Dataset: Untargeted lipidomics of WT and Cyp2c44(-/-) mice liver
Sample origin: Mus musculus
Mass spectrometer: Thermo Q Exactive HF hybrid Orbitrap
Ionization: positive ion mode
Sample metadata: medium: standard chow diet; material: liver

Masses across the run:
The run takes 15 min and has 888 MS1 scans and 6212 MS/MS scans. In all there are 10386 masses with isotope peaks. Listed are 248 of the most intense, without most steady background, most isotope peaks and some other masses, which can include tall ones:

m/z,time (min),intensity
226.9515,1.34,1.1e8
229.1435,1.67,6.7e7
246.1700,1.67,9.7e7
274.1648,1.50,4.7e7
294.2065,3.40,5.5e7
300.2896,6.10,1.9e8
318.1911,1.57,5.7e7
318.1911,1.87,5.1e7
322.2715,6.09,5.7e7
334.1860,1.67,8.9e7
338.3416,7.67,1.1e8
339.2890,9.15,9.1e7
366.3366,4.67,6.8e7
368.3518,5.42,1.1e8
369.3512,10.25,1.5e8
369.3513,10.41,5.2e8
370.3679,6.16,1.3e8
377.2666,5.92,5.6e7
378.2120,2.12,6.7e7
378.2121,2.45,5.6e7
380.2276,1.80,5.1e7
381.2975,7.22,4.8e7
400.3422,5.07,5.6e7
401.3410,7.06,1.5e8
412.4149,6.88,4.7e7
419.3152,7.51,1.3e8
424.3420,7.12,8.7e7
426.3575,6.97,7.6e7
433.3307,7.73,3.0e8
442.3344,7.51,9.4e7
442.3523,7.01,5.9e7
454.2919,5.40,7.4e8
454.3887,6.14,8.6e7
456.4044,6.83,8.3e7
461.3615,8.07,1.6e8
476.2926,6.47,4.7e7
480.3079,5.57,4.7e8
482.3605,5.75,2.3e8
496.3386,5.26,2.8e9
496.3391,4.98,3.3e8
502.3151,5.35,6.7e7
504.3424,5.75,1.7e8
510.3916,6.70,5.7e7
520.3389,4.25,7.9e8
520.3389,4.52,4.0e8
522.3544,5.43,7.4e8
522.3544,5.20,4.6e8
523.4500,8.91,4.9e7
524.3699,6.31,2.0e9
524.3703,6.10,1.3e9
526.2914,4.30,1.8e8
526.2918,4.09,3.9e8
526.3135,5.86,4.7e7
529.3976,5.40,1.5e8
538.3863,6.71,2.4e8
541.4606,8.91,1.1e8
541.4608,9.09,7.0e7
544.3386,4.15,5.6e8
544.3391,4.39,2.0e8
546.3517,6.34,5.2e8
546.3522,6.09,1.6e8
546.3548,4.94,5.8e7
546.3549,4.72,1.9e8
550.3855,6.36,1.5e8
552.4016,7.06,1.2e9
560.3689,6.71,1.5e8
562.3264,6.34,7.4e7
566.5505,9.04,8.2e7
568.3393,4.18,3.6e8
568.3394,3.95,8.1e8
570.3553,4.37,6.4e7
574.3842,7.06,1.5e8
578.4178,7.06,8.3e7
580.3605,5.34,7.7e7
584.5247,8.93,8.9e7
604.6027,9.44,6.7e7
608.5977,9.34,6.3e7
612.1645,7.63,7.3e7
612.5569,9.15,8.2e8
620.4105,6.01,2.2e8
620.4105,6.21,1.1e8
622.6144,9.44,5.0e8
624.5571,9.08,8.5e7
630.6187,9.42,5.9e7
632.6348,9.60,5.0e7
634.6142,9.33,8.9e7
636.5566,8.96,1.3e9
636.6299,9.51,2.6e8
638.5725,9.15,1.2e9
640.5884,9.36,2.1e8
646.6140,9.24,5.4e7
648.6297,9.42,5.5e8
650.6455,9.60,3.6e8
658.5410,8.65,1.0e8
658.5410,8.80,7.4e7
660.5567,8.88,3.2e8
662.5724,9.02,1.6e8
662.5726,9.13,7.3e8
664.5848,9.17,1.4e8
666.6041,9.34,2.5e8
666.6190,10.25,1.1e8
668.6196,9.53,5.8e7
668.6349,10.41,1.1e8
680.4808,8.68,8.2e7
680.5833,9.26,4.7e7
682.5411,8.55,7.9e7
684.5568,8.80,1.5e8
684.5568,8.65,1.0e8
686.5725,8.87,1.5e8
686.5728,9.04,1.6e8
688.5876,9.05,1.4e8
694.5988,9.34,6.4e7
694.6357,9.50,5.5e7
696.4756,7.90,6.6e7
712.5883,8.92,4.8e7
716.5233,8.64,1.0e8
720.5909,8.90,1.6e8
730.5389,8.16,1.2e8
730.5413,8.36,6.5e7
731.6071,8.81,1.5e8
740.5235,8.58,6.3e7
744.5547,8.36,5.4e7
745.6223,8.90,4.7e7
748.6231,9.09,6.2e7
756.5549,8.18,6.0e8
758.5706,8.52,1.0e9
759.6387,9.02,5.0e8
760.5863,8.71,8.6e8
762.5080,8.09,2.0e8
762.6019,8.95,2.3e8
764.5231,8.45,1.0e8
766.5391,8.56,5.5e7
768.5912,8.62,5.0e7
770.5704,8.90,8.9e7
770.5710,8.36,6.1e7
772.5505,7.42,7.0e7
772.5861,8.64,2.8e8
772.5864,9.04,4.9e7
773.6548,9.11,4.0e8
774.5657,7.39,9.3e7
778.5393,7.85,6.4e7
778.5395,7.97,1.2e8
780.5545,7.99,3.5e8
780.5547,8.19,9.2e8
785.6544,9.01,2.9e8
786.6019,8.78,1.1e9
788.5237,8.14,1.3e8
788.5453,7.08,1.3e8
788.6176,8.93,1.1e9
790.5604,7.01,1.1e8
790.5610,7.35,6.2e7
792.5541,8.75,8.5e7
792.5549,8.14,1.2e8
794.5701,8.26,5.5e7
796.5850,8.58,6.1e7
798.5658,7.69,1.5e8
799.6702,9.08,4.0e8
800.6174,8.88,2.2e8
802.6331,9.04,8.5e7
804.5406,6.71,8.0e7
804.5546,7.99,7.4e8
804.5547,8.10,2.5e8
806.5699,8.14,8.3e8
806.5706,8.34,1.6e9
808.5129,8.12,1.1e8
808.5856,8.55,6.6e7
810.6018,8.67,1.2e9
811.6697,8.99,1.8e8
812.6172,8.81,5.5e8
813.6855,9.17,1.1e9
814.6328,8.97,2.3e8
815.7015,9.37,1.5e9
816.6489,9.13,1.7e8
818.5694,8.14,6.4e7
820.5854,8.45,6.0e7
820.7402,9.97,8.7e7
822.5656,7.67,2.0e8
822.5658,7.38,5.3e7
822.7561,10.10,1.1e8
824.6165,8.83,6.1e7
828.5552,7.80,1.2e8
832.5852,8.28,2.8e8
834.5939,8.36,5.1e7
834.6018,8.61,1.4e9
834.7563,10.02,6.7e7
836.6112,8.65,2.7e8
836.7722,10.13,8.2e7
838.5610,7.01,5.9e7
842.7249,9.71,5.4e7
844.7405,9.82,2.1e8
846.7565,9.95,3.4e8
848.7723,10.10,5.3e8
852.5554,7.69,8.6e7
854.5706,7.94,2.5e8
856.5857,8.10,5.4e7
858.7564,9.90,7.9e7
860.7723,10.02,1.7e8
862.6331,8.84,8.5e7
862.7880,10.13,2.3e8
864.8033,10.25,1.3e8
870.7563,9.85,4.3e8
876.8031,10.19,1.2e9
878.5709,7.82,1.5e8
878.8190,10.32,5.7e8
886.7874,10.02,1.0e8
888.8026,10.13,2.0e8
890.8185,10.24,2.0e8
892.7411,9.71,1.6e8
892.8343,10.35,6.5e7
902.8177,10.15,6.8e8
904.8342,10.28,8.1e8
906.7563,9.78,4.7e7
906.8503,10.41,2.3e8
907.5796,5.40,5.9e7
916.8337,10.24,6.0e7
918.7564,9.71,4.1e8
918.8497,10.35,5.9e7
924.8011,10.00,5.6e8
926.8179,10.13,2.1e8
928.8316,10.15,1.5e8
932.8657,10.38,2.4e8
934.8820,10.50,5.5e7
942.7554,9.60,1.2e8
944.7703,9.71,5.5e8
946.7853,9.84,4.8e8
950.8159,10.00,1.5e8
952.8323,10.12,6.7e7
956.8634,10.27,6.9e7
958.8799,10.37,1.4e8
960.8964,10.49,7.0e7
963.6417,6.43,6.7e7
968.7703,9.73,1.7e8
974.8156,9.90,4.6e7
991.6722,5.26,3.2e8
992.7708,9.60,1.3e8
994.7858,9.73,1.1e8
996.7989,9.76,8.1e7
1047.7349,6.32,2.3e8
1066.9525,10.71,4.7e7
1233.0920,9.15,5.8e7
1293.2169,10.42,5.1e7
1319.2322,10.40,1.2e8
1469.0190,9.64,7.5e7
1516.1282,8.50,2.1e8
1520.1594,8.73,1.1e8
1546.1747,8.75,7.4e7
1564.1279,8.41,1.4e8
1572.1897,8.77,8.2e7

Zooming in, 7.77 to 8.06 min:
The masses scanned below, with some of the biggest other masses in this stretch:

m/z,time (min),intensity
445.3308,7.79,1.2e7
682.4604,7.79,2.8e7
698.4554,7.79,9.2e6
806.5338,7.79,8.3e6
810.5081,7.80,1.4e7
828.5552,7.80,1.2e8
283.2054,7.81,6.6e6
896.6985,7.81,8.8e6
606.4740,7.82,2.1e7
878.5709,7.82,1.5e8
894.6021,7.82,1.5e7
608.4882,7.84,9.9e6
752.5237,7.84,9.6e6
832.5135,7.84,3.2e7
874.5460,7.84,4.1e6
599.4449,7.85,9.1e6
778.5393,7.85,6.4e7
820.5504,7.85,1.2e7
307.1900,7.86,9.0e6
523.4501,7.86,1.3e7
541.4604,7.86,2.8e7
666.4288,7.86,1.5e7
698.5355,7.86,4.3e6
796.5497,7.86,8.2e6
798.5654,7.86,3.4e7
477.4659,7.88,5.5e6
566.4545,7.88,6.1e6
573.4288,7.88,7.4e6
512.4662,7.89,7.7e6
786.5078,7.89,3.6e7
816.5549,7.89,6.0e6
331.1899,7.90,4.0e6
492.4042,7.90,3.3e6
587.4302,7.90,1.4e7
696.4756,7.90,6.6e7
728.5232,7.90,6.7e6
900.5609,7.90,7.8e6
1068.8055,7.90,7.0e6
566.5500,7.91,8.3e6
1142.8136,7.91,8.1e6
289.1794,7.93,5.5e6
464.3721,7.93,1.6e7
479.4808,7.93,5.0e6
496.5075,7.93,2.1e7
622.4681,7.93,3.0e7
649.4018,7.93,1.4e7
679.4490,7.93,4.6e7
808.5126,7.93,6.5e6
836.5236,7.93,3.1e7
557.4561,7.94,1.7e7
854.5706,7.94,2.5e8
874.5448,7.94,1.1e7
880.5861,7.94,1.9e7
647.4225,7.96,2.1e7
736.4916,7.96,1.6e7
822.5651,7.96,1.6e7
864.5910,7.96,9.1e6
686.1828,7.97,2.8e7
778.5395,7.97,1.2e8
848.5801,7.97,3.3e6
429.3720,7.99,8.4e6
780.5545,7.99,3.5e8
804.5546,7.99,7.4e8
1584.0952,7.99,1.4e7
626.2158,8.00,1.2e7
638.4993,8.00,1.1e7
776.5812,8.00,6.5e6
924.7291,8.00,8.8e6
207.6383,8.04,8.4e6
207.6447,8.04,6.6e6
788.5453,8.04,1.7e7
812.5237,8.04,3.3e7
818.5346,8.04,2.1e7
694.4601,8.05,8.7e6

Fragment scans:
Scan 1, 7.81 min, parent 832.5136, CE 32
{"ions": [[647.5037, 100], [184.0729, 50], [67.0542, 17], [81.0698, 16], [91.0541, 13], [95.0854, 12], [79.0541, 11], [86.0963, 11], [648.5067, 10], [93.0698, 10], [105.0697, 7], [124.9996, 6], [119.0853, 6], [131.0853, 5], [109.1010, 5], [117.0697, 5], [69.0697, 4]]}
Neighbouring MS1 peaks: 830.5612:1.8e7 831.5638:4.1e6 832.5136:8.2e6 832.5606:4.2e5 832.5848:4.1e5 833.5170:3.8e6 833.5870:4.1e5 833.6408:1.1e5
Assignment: phosphatidylserine; PS 40:8; C46H74NO10P; [M+H]+. Only the total of carbons and double bonds is known.
Peak formulas, by exact mass:
67.0542: C5H7+
69.0697: C5H9+
79.0541: C6H7+
81.0698: C6H9+
91.0541: C7H7+
93.0698: C7H9+
95.0854: C7H11+
105.0697: C8H9+
109.1010: C8H13+
117.0697: C9H9+
119.0853: C9H11+
131.0853: C10H11+

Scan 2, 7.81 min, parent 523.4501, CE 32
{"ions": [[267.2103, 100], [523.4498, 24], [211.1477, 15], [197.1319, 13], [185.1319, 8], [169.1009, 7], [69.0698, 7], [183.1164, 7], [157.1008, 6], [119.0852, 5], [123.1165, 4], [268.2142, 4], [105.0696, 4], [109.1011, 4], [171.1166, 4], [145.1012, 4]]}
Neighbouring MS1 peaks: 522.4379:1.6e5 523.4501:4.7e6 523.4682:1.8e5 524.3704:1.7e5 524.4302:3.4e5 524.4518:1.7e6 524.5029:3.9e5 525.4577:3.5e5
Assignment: Ion formula C36H59O2+; adduct and structure open. (p = 0.96).
Chance of each structure:
CCCCCCCCCCCCCCCC(=O)OCC=C(C)C=CC=C(C)C#CC1=C(C)CCCC1(C)C as [M+H]+ (in silico) (0.07)
CCCCCCCCCCCCCCCC(=O)OCC=C(C)C(O)C#CC(C)=CCC1=C(C)CCCC1(C)C as [M+H-H2O]+ (0.03)
none of these (0.90)
Peak formulas, by exact mass:
69.0698: C5H9+
105.0696: C8H9+
109.1011: C8H13+
119.0852: C9H11+
145.1012: C11H13+
157.1008: C12H13+
169.1009: C13H13+
171.1166: C13H15+
183.1164: C14H15+
185.1319: C14H17+
197.1319: C15H17+
211.1477: C16H19+
267.2103: C20H27+
523.4498: C36H59O2+ (precursor)

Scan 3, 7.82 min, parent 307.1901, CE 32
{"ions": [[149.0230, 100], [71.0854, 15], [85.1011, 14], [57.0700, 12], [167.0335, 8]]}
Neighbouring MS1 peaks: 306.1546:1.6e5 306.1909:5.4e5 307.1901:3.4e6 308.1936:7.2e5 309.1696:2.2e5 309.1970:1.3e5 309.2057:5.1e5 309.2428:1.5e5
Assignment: Ion C18H27O4+, likely [M+H]+ of C18H26O4; structure open. (p = 0.99).
Chance of each structure for C18H26O4 [M+H]+:
Monoisodecyl phthalate, CC(C)CCCCCCCOC(=O)c1ccccc1C(=O)O (0.11)
none of these (0.89)
Peak formulas, by exact mass:
57.0700: C4H9+
71.0854: C5H11+
85.1011: C6H13+
149.0230: C8H5O3+ (C10H22O lost)
167.0335: C8H7O4+ (C10H20 lost)

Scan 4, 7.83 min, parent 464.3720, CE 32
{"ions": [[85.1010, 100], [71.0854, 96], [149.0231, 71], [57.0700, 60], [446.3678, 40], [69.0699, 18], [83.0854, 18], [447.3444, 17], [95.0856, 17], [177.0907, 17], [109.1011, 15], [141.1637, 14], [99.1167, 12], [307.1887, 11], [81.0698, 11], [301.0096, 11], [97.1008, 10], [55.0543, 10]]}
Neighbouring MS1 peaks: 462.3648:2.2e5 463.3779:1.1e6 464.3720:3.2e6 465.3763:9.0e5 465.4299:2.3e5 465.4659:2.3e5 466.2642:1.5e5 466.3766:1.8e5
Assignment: Ion formula C28H50NO4+; adduct and structure open. (p = 1.00).
Peak formulas, by exact mass:
55.0543: C4H7+
57.0700: C4H9+
69.0699: C5H9+
71.0854: C5H11+
81.0698: C6H9+
83.0854: C6H11+
85.1010: C6H13+
95.0856: C7H11+
97.1008: C7H13+
99.1167: C7H15+
109.1011: C8H13+
141.1637: C10H21+
149.0231: C8H5O3+
177.0907: C11H13O2+
307.1887: C18H27O4+ (C10H23N lost)
447.3444: C28H47O4+ (NH3 lost)

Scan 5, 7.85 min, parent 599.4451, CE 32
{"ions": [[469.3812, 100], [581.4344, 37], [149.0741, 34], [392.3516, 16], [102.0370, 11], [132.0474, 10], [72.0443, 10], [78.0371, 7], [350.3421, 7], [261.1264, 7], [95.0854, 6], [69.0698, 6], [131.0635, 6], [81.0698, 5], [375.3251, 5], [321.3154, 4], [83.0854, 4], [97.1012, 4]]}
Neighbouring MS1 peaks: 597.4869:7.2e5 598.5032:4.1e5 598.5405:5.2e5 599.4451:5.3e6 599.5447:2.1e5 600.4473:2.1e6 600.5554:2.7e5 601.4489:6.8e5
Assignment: Ion C33H63N2O5S+, likely [M+H]+ of C33H62N2O5S; structure open. (p = 0.89).
Chance of each structure for C33H62N2O5S [M+H]+:
CCCCCCCCC=CCCCCCCCCCCCC(=O)SCCNC(=O)CCNC(=O)C(O)C(C)(C)CO (in silico) (0.19)
none of these (0.81)
Peak formulas, by exact mass:
69.0698: C5H9+
72.0443: C3H6NO+
78.0371: C2H8NS+
81.0698: C6H9+
83.0854: C6H11+
95.0854: C7H11+
97.1012: C7H13+
102.0370: C4H8NS+
131.0635: C5H11N2S+
132.0474: C5H10NOS+
149.0741: C5H13N2OS+
321.3154: C22H41O+
350.3421: C23H44NO+
375.3251: C25H43O2+
392.3516: C25H46NO2+
581.4344: C33H61N2O4S+ (H2O lost)

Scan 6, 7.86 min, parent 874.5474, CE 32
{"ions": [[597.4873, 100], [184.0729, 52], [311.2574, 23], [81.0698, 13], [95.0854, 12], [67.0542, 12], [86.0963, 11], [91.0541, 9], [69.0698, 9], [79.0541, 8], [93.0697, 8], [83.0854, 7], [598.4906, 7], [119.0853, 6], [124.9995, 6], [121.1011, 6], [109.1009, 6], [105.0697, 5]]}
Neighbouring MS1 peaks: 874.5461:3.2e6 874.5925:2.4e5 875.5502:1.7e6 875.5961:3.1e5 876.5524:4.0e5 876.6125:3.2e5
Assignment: Ion formula C45H81NO13P+; adduct and structure open. (p = 0.96).
Peak formulas, by exact mass:
67.0542: C5H7+
69.0698: C5H9+
79.0541: C6H7+
81.0698: C6H9+
83.0854: C6H11+
91.0541: C7H7+
93.0697: C7H9+
95.0854: C7H11+
105.0697: C8H9+
109.1009: C8H13+
119.0853: C9H11+
124.9995: C2H6O4P+
184.0729: C5H15NO4P+
311.2574: C19H35O3+

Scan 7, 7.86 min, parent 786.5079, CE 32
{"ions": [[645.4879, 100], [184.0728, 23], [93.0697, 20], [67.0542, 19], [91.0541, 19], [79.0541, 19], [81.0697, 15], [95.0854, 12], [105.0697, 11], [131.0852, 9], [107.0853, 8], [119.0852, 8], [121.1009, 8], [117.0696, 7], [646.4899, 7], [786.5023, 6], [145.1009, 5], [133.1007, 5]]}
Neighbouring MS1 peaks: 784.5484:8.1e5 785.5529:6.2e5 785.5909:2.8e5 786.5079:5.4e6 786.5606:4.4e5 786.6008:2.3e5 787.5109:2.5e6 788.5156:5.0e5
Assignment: Ion formula C45H73NO8P+; adduct and structure open. (p = 1.00).
Peak formulas, by exact mass:
67.0542: C5H7+
79.0541: C6H7+
81.0697: C6H9+
91.0541: C7H7+
93.0697: C7H9+
95.0854: C7H11+
105.0697: C8H9+
107.0853: C8H11+
117.0696: C9H9+
119.0852: C9H11+
131.0852: C10H11+
133.1007: C10H13+
145.1009: C11H13+
184.0728: C5H15NO4P+
645.4879: C43H65O4+ (C2H8NO4P lost)
786.5023: C45H73NO8P+ (precursor)

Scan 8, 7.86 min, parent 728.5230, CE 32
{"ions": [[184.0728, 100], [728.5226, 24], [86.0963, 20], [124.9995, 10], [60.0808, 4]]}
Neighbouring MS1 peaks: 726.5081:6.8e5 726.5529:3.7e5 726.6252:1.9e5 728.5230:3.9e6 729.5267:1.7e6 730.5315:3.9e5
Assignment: [M+H]+ of PC 32:3, C40H74NO8P (rule-based lipid annotation).
Peak formulas, by exact mass:
60.0808: C3H10N+
86.0963: C5H12N+
124.9995: C2H6O4P+
184.0728: C5H15NO4P+
728.5226: C40H75NO8P+ (precursor)

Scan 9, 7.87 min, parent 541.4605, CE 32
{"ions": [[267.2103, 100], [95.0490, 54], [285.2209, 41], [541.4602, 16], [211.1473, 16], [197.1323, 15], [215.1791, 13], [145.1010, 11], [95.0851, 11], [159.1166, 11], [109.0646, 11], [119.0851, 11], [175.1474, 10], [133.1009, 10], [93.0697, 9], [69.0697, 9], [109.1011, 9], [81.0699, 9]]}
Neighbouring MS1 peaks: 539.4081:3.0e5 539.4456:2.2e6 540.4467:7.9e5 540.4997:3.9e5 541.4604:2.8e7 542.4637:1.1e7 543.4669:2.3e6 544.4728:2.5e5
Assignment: Ion formula C36H61O3+; adduct and structure open. (p = 0.91).
Chance of each structure for C36H60O3 [M+H]+:
CCCCCCCCCCCCCCCC(=O)OCC=C(C)C=CC=C(C)C=CC12OC1(C)CCCC2(C)C (0.16)
none of these (0.84)
Peak formulas, by exact mass:
69.0697: C5H9+
81.0699: C6H9+
93.0697: C7H9+
95.0490: C6H7O+
95.0851: C7H11+
109.0646: C7H9O+
109.1011: C8H13+
119.0851: C9H11+
133.1009: C10H13+
145.1010: C11H13+
159.1166: C12H15+
175.1474: C13H19+
197.1323: C15H17+
211.1473: C16H19+
215.1791: C16H23+
267.2103: C20H27+
285.2209: C20H29O+
541.4602: C36H61O3+ (precursor)

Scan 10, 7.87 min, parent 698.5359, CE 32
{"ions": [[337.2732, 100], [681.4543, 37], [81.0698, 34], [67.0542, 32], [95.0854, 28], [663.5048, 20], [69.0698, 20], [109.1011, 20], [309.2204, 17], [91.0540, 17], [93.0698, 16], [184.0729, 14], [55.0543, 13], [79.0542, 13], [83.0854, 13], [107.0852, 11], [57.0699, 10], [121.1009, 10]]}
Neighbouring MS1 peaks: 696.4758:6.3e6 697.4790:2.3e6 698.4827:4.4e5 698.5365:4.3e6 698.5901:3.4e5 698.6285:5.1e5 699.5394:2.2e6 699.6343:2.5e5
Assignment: Tentative composition C43H72NO6+.
Peak formulas, by exact mass:
55.0543: C4H7+
57.0699: C4H9+
67.0542: C5H7+
69.0698: C5H9+
79.0542: C6H7+
81.0698: C6H9+
83.0854: C6H11+
91.0540: C7H7+
93.0698: C7H9+
95.0854: C7H11+
107.0852: C8H11+
109.1011: C8H13+
309.2204: C22H29O+
337.2732: C21H37O3+

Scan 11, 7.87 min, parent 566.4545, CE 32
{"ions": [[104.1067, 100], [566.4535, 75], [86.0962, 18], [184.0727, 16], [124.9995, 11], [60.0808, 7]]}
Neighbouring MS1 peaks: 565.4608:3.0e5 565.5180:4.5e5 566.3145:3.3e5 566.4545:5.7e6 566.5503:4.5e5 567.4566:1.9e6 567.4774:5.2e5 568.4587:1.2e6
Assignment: Ion C30H65NO6P+, likely [M+H]+ of C30H64NO6P; structure open. (p = 0.94). Class: Glycerophospholipids.
Peak formulas, by exact mass:
60.0808: C3H10N+
86.0962: C5H12N+
104.1067: C5H14NO+
124.9995: C2H6O4P+
184.0727: C5H15NO4P+
566.4535: C30H65NO6P+ (precursor)

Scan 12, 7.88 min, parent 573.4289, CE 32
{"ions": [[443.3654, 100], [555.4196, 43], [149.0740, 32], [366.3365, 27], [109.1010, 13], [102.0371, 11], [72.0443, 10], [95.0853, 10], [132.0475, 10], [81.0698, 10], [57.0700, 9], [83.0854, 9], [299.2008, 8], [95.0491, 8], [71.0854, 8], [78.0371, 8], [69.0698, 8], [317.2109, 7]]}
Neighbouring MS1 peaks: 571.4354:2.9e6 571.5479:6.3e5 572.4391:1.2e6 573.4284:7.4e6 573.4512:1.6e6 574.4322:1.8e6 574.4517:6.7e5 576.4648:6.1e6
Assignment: Ion C31H61N2O5S+, likely [M+H]+ of C31H60N2O5S; structure open. (p = 0.86). Class: Fatty Acyls.
Chance of each structure for C31H60N2O5S [M+H]+:
CCCCCCCCCCCCCCCCCCCC(=O)SCCNC(=O)CCNC(=O)C(O)C(C)(C)CO (in silico) (0.21)
none of these (0.79)
Peak formulas, by exact mass:
57.0700: C4H9+
69.0698: C5H9+
71.0854: C5H11+
72.0443: C3H6NO+
78.0371: C2H8NS+
81.0698: C6H9+
83.0854: C6H11+
95.0491: C6H7O+
95.0853: C7H11+
102.0371: C4H8NS+
109.1010: C8H13+
132.0475: C5H10NOS+
149.0740: C5H13N2OS+
299.2008: C20H27O2+
366.3365: C23H44NO2+
555.4196: C31H59N2O4S+ (H2O lost)

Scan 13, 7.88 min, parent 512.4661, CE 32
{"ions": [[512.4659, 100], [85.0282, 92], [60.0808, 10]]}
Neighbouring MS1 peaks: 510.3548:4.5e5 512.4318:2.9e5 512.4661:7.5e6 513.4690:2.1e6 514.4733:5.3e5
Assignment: acylcarnitine; CAR 24:0; C31H61NO4; [M+H]+.
Peak formulas, by exact mass:
60.0808: C3H10N+
85.0282: C4H5O2+
512.4659: C31H62NO4+ (precursor)

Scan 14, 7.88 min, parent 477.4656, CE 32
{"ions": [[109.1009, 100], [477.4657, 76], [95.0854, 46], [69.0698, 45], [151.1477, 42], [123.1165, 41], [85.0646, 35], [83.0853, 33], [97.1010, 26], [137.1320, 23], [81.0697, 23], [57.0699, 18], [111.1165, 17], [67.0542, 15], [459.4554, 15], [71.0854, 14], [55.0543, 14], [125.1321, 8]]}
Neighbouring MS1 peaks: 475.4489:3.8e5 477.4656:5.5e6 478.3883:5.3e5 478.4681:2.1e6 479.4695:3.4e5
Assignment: Ion formula C32H61O2+; adduct and structure open. (p = 0.92).
Peak formulas, by exact mass:
55.0543: C4H7+
57.0699: C4H9+
67.0542: C5H7+
69.0698: C5H9+
71.0854: C5H11+
81.0697: C6H9+
83.0853: C6H11+
85.0646: C5H9O+
95.0854: C7H11+
97.1010: C7H13+
109.1009: C8H13+
111.1165: C8H15+
125.1321: C9H17+
137.1320: C10H17+
151.1477: C11H19+
459.4554: C32H59O+ (H2O lost)
477.4657: C32H61O2+ (precursor)

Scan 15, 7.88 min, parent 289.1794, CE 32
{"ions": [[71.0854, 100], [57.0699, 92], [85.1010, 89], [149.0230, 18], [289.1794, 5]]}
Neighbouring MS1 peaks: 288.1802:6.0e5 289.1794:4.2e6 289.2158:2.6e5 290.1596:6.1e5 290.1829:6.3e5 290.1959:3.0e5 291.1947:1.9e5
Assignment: Ion formula C18H25O3+; adduct and structure open. Another ion of the same compound would help confirm this. (p = 0.97).
Peak formulas, by exact mass:
57.0699: C4H9+
71.0854: C5H11+
85.1010: C6H13+
149.0230: C8H5O3+ (C10H20 lost)
289.1794: C18H25O3+ (precursor)

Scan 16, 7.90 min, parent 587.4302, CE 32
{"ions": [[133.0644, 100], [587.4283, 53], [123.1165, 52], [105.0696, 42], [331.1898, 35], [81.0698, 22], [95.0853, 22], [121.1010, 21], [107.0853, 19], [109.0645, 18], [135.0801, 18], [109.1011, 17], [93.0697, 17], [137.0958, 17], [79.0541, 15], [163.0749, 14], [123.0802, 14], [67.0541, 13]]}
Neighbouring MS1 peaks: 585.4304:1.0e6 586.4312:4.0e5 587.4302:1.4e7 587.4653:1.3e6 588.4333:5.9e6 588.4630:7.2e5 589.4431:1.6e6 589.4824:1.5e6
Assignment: Ion formula C36H59O6+; adduct and structure open. (p = 0.92).
Peak formulas, by exact mass:
67.0541: C5H7+
79.0541: C6H7+
81.0698: C6H9+
93.0697: C7H9+
95.0853: C7H11+
105.0696: C8H9+
107.0853: C8H11+
109.0645: C7H9O+
109.1011: C8H13+
133.0644: C9H9O+
135.0801: C9H11O+
137.0958: C9H13O+
163.0749: C10H11O2+
331.1898: C20H27O4+
587.4283: C36H59O6+ (precursor)

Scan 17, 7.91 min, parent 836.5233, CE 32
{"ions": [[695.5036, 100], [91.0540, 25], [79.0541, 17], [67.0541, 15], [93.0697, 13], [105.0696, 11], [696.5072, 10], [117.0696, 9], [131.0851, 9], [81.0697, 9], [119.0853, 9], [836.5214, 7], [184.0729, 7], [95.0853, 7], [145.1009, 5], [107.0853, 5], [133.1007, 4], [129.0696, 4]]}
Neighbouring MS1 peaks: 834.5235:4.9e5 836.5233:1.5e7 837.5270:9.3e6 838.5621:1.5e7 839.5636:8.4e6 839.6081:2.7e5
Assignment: Ion formula C49H75NO8P+; adduct and structure open. (p = 1.00).
Peak formulas, by exact mass:
67.0541: C5H7+
79.0541: C6H7+
81.0697: C6H9+
91.0540: C7H7+
93.0697: C7H9+
95.0853: C7H11+
105.0696: C8H9+
107.0853: C8H11+
117.0696: C9H9+
119.0853: C9H11+
129.0696: C10H9+
131.0851: C10H11+
133.1007: C10H13+
145.1009: C11H13+
184.0729: C5H15NO4P+
695.5036: C47H67O4+ (C2H8NO4P lost)
836.5214: C49H75NO8P+ (precursor)

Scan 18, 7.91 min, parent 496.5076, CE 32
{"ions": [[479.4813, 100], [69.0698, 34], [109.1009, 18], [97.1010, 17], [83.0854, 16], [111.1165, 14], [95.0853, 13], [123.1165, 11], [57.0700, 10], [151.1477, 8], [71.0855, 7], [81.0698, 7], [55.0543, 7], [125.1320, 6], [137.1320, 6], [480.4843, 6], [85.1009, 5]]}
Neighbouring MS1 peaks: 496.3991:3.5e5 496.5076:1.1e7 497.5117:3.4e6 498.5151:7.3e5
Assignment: Ion formula C32H66NO2+; adduct and structure open. (p = 0.99).
Peak formulas, by exact mass:
55.0543: C4H7+
57.0700: C4H9+
69.0698: C5H9+
71.0855: C5H11+
81.0698: C6H9+
83.0854: C6H11+
85.1009: C6H13+
95.0853: C7H11+
97.1010: C7H13+
109.1009: C8H13+
111.1165: C8H15+
125.1320: C9H17+
137.1320: C10H17+
151.1477: C11H19+
479.4813: C32H63O2+ (NH3 lost)

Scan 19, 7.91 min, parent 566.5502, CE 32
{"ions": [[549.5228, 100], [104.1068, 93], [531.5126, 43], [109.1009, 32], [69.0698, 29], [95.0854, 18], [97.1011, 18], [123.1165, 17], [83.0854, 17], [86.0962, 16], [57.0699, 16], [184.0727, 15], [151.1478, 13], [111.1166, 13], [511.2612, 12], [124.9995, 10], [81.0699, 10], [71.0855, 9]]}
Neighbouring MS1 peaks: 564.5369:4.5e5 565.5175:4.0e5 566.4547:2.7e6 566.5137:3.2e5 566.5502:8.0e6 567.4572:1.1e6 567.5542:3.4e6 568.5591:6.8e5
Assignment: Tentative composition C36H72NO3+. (p = 0.78).
Peak formulas, by exact mass:
57.0699: C4H9+
69.0698: C5H9+
71.0855: C5H11+
81.0699: C6H9+
83.0854: C6H11+
95.0854: C7H11+
97.1011: C7H13+
109.1009: C8H13+
111.1166: C8H15+
151.1478: C11H19+
531.5126: C36H67O2+ (H2O + NH3 lost)
549.5228: C36H69O3+ (NH3 lost)

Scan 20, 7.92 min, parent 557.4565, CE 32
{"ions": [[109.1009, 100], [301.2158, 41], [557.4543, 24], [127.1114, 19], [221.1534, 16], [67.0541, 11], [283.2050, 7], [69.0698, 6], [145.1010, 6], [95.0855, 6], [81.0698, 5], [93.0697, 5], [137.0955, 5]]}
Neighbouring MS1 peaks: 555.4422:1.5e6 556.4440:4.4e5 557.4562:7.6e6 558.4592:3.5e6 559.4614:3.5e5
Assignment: Ion formula C36H61O4+; adduct and structure open. (p = 0.96).
Peak formulas, by exact mass:
67.0541: C5H7+
69.0698: C5H9+
81.0698: C6H9+
93.0697: C7H9+
95.0855: C7H11+
109.1009: C8H13+
127.1114: C8H15O+
137.0955: C9H13O+
145.1010: C11H13+
221.1534: C14H21O2+
283.2050: C20H27O+
301.2158: C20H29O2+
557.4543: C36H61O4+ (precursor)

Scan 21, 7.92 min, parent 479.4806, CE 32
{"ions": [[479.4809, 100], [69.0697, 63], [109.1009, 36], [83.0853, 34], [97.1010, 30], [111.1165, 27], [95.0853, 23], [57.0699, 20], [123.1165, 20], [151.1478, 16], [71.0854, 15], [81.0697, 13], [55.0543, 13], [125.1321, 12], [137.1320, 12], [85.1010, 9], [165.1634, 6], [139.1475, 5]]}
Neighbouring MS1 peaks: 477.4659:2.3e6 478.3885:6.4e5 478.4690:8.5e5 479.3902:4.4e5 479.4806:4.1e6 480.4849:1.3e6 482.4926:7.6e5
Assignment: Elutes with scan 18, whose fragments include this mass, so it may be a piece formed before the scan. Without that clue: A weak lead: FA 32:1, C32H62O2, [M+H]+. (p = 0.66).
Peak formulas, by exact mass:
55.0543: C4H7+
57.0699: C4H9+
69.0697: C5H9+
71.0854: C5H11+
81.0697: C6H9+
83.0853: C6H11+
85.1010: C6H13+
95.0853: C7H11+
97.1010: C7H13+
109.1009: C8H13+
111.1165: C8H15+
125.1321: C9H17+
137.1320: C10H17+
139.1475: C10H19+
151.1478: C11H19+
165.1634: C12H21+
479.4809: C32H63O2+ (precursor)

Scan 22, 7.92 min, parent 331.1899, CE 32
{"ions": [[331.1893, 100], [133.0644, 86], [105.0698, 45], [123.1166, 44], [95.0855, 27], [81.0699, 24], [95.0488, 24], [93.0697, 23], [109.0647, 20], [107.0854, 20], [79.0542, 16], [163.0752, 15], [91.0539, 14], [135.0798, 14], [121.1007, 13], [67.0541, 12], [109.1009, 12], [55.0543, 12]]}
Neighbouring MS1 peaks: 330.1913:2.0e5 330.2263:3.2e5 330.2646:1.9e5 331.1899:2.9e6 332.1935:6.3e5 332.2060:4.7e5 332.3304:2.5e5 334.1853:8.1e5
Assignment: Comes out with scan 16, whose fragments include this mass, so it may be a piece broken off in the ion source. From this scan alone: Ion formula C20H27O4+; adduct and structure open. (p = 0.99).
Peak formulas, by exact mass:
55.0543: C4H7+
67.0541: C5H7+
79.0542: C6H7+
81.0699: C6H9+
91.0539: C7H7+
93.0697: C7H9+
95.0488: C6H7O+
95.0855: C7H11+
105.0698: C8H9+
107.0854: C8H11+
109.0647: C7H9O+
109.1009: C8H13+
133.0644: C9H9O+ (C11H18O3 lost)
135.0798: C9H11O+ (C11H16O3 lost)
163.0752: C10H11O2+ (C10H16O2 lost)
331.1893: C20H27O4+ (precursor)

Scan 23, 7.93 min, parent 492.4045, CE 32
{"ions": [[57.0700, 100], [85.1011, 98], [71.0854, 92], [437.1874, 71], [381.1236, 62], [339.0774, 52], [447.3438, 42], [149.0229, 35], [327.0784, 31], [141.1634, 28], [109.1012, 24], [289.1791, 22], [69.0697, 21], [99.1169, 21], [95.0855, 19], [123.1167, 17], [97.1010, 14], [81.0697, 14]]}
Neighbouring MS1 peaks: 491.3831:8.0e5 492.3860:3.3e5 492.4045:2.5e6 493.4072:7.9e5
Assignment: Tentative composition C30H54NO4+. (p = 0.53).
Peak formulas, by exact mass:
57.0700: C4H9+
69.0697: C5H9+
71.0854: C5H11+
81.0697: C6H9+
85.1011: C6H13+
95.0855: C7H11+
97.1010: C7H13+
99.1169: C7H15+
109.1012: C8H13+
141.1634: C10H21+
149.0229: C8H5O3+
447.3438: C28H47O4+ (C2H7N lost)

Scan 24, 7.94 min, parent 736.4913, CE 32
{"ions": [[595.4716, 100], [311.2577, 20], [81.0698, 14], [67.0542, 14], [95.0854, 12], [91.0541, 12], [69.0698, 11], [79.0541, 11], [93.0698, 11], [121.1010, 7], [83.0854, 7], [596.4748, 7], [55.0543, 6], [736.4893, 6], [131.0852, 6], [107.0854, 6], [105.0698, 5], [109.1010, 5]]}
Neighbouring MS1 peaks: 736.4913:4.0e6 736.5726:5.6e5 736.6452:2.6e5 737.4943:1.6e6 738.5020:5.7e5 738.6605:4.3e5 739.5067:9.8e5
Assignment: PE 36:6, C41H70NO8P, [M+H]+; phosphatidylethanolamine by its class-specific fragments.
Peak formulas, by exact mass:
55.0543: C4H7+
67.0542: C5H7+
69.0698: C5H9+
79.0541: C6H7+
81.0698: C6H9+
83.0854: C6H11+
91.0541: C7H7+
93.0698: C7H9+
95.0854: C7H11+
105.0698: C8H9+
107.0854: C8H11+
109.1010: C8H13+
131.0852: C10H11+
311.2577: C19H35O3+
595.4716: C39H63O4+ (C2H8NO4P lost)
736.4893: C41H71NO8P+ (precursor)

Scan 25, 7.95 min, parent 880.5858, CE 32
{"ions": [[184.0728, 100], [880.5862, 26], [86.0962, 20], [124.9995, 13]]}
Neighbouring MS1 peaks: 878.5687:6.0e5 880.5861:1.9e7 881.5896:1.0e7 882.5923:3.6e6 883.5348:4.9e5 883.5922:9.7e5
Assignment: PC 44:11, C52H82NO8P, [M+H]+; phosphatidylcholine by its class-specific fragments. Sum composition; the individual chains are not resolved.
Peak formulas, by exact mass:
86.0962: C5H12N+
124.9995: C2H6O4P+
184.0728: C5H15NO4P+
880.5862: C52H83NO8P+ (precursor)

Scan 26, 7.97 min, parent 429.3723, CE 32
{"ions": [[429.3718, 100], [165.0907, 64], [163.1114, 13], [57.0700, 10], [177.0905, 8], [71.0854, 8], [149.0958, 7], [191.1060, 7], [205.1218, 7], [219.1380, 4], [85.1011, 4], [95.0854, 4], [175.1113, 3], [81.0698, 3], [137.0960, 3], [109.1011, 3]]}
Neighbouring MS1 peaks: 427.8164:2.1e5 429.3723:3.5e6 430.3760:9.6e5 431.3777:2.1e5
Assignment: Ion formula C29H49O2+; adduct and structure open. (p = 0.99). Class: Prenol lipids.
Peak formulas, by exact mass:
57.0700: C4H9+
71.0854: C5H11+
81.0698: C6H9+
85.1011: C6H13+
95.0854: C7H11+
109.1011: C8H13+
137.0960: C9H13O+
149.0958: C10H13O+
163.1114: C11H15O+
165.0907: C10H13O2+
175.1113: C12H15O+
177.0905: C11H13O2+
191.1060: C12H15O2+
205.1218: C13H17O2+
219.1380: C14H19O2+
429.3718: C29H49O2+ (precursor)

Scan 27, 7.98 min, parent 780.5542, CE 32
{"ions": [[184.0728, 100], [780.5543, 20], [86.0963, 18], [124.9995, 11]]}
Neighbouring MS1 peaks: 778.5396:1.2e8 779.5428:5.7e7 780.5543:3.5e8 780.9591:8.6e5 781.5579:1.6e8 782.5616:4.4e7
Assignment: PC 36:5, C44H78NO8P, [M+H]+; phosphatidylcholine by its class-specific fragments.
Peak formulas, by exact mass:
86.0963: C5H12N+
124.9995: C2H6O4P+
184.0728: C5H15NO4P+
780.5543: C44H79NO8P+ (precursor)

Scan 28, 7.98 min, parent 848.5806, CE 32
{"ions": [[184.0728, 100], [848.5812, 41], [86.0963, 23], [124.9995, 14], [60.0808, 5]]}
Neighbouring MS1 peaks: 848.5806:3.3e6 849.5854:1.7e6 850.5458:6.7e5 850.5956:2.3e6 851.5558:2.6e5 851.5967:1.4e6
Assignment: Ion C48H83NO9P+, likely [M+H]+ of C48H82NO9P; structure open. (p = 0.95).
Peak formulas, by exact mass:
60.0808: C3H10N+
86.0963: C5H12N+
124.9995: C2H6O4P+
184.0728: C5H15NO4P+
848.5812: C48H83NO9P+ (precursor)

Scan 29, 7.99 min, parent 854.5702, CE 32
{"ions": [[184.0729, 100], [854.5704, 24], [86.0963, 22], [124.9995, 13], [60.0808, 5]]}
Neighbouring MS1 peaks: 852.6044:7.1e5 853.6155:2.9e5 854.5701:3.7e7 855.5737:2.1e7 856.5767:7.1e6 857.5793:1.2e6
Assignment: [M+H]+ of PC 42:10, C50H80NO8P (rule-based lipid annotation).
Peak formulas, by exact mass:
60.0808: C3H10N+
86.0963: C5H12N+
124.9995: C2H6O4P+
184.0729: C5H15NO4P+
854.5704: C50H81NO8P+ (precursor)

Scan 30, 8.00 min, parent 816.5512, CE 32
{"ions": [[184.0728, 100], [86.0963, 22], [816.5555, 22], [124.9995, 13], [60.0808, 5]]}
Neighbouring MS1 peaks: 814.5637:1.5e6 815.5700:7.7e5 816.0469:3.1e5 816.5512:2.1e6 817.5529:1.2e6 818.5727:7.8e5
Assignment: The ion is best explained as C47H79NO8P+.
Peak formulas, by exact mass:
60.0808: C3H10N+
86.0963: C5H12N+
124.9995: C2H6O4P+
184.0728: C5H15NO4P+
816.5555: C47H79NO8P+ (precursor)

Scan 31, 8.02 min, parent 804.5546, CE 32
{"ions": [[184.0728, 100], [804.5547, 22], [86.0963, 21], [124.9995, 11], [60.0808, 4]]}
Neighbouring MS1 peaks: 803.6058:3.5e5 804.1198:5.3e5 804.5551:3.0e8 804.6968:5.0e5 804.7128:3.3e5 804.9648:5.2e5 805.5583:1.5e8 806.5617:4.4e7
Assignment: Level 3: PC 38:7 | C46H78NO8P | [M+H]+. Sum composition; the individual chains are not resolved.
Peak formulas, by exact mass:
60.0808: C3H10N+
86.0963: C5H12N+
124.9995: C2H6O4P+
184.0728: C5H15NO4P+
804.5547: C46H79NO8P+ (precursor)

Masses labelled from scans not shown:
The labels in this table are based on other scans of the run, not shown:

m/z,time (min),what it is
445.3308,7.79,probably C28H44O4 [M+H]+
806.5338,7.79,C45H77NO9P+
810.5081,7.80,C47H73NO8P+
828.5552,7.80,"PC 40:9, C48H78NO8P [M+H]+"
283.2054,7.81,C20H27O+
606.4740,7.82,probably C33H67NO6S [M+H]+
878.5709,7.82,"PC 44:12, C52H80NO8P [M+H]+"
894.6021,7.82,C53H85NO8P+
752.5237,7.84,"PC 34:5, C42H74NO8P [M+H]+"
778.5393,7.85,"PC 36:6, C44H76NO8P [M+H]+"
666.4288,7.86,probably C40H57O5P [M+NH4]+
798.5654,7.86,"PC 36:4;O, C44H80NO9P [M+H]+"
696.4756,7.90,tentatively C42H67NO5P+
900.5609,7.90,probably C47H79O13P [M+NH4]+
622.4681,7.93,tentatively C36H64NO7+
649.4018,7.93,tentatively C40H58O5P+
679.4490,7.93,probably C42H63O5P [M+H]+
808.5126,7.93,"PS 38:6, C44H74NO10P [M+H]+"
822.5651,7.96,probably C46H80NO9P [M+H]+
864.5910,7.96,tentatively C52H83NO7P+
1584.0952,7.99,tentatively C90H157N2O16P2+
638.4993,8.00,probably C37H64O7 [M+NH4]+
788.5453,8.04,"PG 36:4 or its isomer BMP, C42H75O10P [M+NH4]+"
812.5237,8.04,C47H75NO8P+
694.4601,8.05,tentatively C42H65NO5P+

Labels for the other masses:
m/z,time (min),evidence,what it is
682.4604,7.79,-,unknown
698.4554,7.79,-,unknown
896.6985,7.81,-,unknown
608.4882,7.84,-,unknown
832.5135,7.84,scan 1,"PS 40:8, C46H74NO10P [M+H]+"
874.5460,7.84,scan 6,C45H81NO13P+
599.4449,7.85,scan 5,probably C33H62N2O5S [M+H]+
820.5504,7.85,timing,probably [M+Na]+ of the molecule that gives 798.5654 (PC 36:4;O)
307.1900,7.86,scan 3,probably C18H26O4 [M+H]+
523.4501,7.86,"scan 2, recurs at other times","C36H59O2+ (perhaps background, or a peak's tail)"
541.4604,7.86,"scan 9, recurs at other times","C36H61O3+ (perhaps background, or a peak's tail)"
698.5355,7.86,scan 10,tentatively C43H72NO6+
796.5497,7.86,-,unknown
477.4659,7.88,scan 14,C32H61O2+
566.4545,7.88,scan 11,probably C30H64NO6P [M+H]+
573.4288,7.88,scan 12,probably C31H60N2O5S [M+H]+
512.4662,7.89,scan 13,"CAR 24:0, C31H61NO4 [M+H]+"
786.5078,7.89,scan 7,C45H73NO8P+
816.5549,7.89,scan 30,C47H79NO8P+
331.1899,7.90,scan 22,C20H27O4+
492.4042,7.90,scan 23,tentatively C30H54NO4+
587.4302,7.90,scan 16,C36H59O6+
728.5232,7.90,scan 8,"PC 32:3, C40H74NO8P [M+H]+"
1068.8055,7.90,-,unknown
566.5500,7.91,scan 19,tentatively C36H72NO3+
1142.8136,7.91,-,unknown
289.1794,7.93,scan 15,probably C18H25O3+
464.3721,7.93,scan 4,C28H50NO4+
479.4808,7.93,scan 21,"tentatively FA 32:1, C32H62O2 [M+H]+"
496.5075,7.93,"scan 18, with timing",probably [M+NH4]+ of the molecule that gives 479.4808 (tentatively FA 32:1)
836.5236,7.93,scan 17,C49H75NO8P+
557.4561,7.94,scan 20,C36H61O4+
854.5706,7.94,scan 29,"PC 42:10, C50H80NO8P [M+H]+"
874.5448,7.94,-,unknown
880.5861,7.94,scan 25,"PC 44:11, C52H82NO8P [M+H]+"
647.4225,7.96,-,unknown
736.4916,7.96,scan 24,"PE 36:6, C41H70NO8P [M+H]+"
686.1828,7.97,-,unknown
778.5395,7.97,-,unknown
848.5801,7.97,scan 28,probably C48H82NO9P [M+H]+
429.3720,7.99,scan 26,C29H49O2+
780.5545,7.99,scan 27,"PC 36:5, C44H78NO8P [M+H]+"
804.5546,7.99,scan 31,"PC 38:7, C46H78NO8P [M+H]+"
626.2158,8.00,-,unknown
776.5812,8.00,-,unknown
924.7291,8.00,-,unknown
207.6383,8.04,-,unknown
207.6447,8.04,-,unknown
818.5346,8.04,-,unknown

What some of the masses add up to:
- At 7.86 min, 2 masses probably come from one molecule, PC 36:4;O (C44H80NO9P): 798.5654 [M+H]+ and 820.5504 [M+Na]+.
- At 7.93 min, 2 masses probably come from one molecule, tentatively FA 32:1 (C32H62O2): 479.4808 [M+H]+ and 496.5075 [M+NH4]+.